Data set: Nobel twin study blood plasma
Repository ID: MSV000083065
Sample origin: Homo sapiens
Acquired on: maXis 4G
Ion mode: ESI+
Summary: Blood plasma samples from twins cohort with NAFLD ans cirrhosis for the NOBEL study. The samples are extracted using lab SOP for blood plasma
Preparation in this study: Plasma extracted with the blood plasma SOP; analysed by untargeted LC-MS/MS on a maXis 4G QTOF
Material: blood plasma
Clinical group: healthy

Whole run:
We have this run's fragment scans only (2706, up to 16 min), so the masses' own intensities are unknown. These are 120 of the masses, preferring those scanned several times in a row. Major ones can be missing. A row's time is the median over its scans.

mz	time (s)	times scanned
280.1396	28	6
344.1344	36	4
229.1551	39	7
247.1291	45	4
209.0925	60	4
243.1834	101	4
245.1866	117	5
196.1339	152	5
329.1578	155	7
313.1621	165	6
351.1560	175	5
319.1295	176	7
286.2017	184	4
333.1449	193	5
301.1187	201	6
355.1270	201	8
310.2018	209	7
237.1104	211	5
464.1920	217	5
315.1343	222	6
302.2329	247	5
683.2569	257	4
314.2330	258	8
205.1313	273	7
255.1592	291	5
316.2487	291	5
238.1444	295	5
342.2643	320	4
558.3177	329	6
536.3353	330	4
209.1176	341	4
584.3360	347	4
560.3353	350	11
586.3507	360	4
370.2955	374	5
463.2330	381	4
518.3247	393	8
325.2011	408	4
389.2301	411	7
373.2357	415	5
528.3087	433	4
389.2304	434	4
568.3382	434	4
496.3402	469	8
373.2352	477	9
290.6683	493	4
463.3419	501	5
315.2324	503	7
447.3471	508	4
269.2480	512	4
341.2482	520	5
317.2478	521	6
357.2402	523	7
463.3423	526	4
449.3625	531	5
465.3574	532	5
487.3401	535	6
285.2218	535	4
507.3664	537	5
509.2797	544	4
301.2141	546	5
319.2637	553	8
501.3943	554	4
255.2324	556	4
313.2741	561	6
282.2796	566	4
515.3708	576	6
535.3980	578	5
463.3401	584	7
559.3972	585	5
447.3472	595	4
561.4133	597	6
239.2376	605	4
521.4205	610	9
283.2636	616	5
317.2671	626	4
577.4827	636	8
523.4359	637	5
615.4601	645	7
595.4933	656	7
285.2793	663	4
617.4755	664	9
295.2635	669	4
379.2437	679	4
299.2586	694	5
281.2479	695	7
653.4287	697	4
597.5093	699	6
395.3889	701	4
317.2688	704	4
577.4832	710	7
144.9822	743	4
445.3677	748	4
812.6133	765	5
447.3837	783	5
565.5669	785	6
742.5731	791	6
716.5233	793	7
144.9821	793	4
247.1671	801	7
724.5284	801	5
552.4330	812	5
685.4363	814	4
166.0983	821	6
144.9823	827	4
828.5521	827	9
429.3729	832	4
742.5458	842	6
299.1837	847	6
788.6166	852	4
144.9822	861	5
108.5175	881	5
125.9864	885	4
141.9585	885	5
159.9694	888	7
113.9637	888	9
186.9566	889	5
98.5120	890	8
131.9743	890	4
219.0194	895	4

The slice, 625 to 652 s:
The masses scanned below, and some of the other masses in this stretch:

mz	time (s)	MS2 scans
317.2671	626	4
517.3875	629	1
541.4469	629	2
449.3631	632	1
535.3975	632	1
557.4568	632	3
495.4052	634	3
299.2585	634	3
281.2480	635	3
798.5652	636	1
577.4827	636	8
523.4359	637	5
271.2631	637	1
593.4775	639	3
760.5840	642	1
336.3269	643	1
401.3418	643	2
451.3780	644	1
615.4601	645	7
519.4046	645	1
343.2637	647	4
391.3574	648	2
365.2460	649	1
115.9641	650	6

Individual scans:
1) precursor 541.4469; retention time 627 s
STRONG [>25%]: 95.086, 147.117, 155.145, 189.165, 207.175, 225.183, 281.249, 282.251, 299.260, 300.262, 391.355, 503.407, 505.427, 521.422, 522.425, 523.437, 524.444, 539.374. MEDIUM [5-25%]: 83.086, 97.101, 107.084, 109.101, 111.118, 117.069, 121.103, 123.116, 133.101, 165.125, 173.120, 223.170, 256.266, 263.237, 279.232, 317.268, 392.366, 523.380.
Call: C32H61O6+; most likely C32H60O6 as [M+H]+. No structure assigned.

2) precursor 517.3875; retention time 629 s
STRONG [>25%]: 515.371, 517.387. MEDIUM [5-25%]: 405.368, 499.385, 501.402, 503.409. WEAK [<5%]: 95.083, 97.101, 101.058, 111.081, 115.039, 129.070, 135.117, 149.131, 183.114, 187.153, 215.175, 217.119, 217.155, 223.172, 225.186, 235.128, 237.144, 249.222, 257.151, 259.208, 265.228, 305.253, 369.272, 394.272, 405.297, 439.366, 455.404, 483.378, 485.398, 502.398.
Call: Ion formula probably C32H53O5+. This scan alone may not settle the call.

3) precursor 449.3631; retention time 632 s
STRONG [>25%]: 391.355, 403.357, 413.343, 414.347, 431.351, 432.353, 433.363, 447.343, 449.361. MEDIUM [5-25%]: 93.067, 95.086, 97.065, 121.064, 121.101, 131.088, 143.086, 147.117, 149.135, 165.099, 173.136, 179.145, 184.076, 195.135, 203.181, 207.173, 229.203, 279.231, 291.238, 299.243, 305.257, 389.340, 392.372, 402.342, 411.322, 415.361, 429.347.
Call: Formula candidates: C28H49O4+ 0.89. If C28H49O4+: fragment formulas: 431.351 C28H47O3+, 413.343 C28H45O2+, 403.357 C27H47O2+, 147.117 C11H15+, 143.086 C11H11+, 121.101 C9H13+, 97.065 C6H9O+, 95.086 C7H11+. Precursor loses H2O to 431.351, CH2O2 to 403.357.

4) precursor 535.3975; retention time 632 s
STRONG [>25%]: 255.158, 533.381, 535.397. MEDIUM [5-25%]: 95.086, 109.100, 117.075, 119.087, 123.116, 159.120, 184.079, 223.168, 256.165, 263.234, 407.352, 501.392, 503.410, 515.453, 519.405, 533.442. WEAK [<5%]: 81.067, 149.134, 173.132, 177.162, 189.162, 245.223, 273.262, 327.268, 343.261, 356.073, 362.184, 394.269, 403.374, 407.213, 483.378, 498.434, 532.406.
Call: Ion formula probably C30H56NaO6+.
Peak assignments:
- 95.086 = C7H11+
- 255.158 = C14H23O4+
- 343.261 = C21H36NaO2+ loss of C9H20O4
- 407.352 = C26H47O3+ loss of C4H9NaO3
- 535.397 = C30H56NaO6+ precursor

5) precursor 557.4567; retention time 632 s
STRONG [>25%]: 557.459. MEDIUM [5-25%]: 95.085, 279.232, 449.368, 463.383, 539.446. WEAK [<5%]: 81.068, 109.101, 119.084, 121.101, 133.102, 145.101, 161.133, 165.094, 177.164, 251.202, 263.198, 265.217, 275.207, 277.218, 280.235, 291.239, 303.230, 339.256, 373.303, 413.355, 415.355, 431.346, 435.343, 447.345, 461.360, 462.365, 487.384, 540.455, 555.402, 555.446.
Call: Ion formula probably C36H61O4+.

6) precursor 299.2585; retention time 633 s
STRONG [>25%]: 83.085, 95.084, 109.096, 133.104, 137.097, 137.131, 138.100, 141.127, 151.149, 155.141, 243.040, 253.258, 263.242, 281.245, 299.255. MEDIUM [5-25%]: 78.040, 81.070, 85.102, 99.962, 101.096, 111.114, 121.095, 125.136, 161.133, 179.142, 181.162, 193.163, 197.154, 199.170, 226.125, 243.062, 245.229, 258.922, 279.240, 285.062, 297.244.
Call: By mass alone: 151.149 C11H19+, 101.096 C6H13O+, 85.102 C6H13+, 81.070 C6H9+.

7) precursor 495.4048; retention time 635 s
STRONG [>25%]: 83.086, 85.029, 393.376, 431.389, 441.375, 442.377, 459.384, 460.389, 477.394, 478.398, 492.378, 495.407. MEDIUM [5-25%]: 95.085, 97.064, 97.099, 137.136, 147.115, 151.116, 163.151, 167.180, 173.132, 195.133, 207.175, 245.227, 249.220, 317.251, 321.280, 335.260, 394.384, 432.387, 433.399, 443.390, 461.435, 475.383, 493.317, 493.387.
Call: The ion is C30H55O5+.

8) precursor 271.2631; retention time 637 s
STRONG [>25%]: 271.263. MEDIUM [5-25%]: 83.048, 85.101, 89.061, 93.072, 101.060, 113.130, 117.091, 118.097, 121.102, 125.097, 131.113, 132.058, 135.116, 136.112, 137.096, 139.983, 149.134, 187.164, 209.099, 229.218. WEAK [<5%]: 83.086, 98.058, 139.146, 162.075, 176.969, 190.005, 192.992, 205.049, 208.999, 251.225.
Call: Ion formula probably C17H35O2+. This scan alone may not settle the call.

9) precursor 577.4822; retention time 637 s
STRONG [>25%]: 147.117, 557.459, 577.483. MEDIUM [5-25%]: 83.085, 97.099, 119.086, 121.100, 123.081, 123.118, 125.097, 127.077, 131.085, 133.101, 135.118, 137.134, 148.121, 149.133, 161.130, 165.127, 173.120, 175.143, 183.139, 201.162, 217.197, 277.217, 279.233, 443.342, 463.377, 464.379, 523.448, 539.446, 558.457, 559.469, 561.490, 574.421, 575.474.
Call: Ion formula probably C36H65O5+.

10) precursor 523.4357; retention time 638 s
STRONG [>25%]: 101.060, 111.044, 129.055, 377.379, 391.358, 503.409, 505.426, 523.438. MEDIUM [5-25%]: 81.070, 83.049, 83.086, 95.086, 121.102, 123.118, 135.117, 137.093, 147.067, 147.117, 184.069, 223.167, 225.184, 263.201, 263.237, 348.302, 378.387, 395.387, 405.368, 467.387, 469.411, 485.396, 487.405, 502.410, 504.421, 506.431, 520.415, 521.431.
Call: Ion formula probably C32H59O5+.
Peak assignments:
- 81.070 = C6H9+
- 83.049 = C5H7O+
- 83.086 = C6H11+
- 95.086 = C7H11+
- 101.060 = C5H9O2+
- 111.044 = C6H7O2+
- 121.102 = C9H13+
- 123.118 = C9H15+
- 129.055 = C6H9O3+
- 135.117 = C10H15+
- 147.117 = C11H15+
- 263.201 = C17H27O2+
- 263.237 = C18H31O+
- 348.302 = C23H40O2+•
- 377.379 = C26H49O+ loss of C6H10O4
- 391.358 = C26H47O2+ loss of C6H12O3
- 395.387 = C26H51O2+ loss of C6H8O3
- 505.426 = C32H57O4+ loss of H2O

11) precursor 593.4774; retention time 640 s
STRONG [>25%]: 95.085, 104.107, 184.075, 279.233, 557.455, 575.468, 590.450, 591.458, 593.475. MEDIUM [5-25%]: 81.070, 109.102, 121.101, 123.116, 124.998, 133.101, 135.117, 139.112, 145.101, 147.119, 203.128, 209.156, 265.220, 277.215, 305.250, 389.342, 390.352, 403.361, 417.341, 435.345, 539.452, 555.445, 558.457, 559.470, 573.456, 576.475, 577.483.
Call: Precursor loses H2O to 575.468, 2 H2O to 557.455. By mass alone: 145.101 C11H13+, 139.112 C9H15O+, 135.117 C10H15+, 133.101 C10H13+, 121.101 C9H13+, 109.102 C8H13+, 104.107 C5H14NO+, 95.085 C7H11+, 81.070 C6H9+. Possible markers: 104.107 (choline).

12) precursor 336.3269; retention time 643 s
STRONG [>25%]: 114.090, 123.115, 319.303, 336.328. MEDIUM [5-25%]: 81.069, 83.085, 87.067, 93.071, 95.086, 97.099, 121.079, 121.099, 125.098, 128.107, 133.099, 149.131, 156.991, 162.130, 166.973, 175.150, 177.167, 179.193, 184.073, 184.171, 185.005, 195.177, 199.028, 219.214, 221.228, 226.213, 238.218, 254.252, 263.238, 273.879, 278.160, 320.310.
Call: By mass alone: 128.107 C7H14NO+, 95.086 C7H11+, 83.085 C6H11+, 81.069 C6H9+.

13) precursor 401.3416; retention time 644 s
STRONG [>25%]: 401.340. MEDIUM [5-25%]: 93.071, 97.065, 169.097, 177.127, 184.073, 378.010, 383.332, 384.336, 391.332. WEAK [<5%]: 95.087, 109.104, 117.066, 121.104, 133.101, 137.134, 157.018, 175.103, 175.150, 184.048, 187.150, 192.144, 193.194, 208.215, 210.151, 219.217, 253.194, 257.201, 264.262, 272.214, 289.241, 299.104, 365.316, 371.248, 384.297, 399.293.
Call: By mass alone: 169.097 C8H13N2O2+, 133.101 C10H13+, 117.066 C4H9N2O2+, 97.065 C6H9O+.

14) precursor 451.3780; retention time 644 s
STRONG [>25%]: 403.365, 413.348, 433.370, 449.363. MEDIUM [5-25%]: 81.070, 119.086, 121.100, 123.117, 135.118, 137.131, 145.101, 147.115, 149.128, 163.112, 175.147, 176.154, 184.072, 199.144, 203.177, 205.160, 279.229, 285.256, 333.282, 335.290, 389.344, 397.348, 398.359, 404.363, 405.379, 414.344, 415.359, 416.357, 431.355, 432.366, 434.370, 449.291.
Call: Ion formula probably C28H51O4+.

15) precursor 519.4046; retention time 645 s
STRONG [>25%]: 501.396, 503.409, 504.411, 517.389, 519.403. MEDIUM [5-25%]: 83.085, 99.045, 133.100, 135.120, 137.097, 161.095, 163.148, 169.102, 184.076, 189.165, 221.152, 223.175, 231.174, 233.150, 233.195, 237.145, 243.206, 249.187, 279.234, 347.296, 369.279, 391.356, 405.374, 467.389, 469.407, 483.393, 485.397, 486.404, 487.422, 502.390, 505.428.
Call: Ion formula probably C32H55O5+.

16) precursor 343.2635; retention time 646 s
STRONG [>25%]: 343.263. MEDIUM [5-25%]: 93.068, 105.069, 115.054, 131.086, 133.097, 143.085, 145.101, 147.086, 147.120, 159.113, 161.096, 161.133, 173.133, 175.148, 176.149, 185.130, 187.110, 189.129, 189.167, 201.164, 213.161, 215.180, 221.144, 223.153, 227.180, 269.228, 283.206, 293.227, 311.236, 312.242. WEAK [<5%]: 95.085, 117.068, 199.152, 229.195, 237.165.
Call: The ion is C23H35O2+.
Peak assignments:
- 95.085 = C7H11+
- 115.054 = C9H7+
- 131.086 = C10H11+
- 143.085 = C11H11+
- 145.101 = C11H13+ loss of C12H22O2
- 161.096 = C11H13O+ loss of C12H22O
- 161.133 = C12H17+ loss of C11H18O2
- 173.133 = C13H17+ loss of C10H18O2
- 175.148 = C13H19+ loss of C10H16O2
- 201.164 = C15H21+ loss of C8H14O2
- 215.180 = C16H23+ loss of C7H12O2
- 227.180 = C17H23+ loss of C6H12O2
- 229.195 = C17H25+ loss of C6H10O2
- 269.228 = C20H29+ loss of C3H6O2
- 283.206 = C20H27O+ loss of C3H8O
- 293.227 = C22H29+
- 311.236 = C22H31O+ loss of CH4O
- 343.263 = C23H35O2+ precursor

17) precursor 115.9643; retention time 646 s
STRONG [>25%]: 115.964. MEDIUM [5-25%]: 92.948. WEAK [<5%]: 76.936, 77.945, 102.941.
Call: Likely inorganic or metal-containing ion.

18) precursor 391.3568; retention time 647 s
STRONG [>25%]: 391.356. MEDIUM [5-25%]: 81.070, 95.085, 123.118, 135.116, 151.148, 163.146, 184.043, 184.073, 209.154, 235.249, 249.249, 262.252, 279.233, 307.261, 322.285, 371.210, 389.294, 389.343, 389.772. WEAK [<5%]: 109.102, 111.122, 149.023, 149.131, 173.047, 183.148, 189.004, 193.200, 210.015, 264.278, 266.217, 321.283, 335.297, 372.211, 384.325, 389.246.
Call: By mass alone: 151.148 C11H19+, 95.085 C7H11+, 81.070 C6H9+.

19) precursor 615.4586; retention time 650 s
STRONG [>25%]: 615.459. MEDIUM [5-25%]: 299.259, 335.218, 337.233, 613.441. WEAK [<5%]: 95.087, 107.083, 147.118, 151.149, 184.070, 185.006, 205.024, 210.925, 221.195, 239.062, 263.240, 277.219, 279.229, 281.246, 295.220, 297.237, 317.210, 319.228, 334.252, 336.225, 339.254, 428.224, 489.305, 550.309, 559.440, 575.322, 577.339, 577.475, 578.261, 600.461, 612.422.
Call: Ion formula probably C36H64NaO6+. This scan alone may not settle the call.

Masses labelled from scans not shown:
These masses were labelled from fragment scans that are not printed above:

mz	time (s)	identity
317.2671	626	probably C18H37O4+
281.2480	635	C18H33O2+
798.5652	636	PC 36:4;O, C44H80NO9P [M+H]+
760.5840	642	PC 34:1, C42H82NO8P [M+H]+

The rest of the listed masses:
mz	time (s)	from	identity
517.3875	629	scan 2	tentatively C32H53O5+
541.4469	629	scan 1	probably C32H60O6 [M+H]+
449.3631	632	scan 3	unlabelled
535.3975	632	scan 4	tentatively C30H56NaO6+
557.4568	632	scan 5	tentatively C36H61O4+
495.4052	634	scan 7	probably C30H55O5+
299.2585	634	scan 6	unlabelled
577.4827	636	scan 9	tentatively C36H65O5+
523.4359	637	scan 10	tentatively C32H59O5+
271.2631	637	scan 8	tentatively C17H35O2+
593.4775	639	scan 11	unlabelled
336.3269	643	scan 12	unlabelled
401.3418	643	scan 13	unlabelled
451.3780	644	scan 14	tentatively C28H51O4+
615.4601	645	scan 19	tentatively C36H64NaO6+
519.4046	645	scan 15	tentatively C32H55O5+
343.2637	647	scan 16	C23H35O2+
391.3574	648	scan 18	unlabelled
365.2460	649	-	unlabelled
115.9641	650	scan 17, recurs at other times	probably an inorganic or metal-containing ion (perhaps background, or a peak's tail)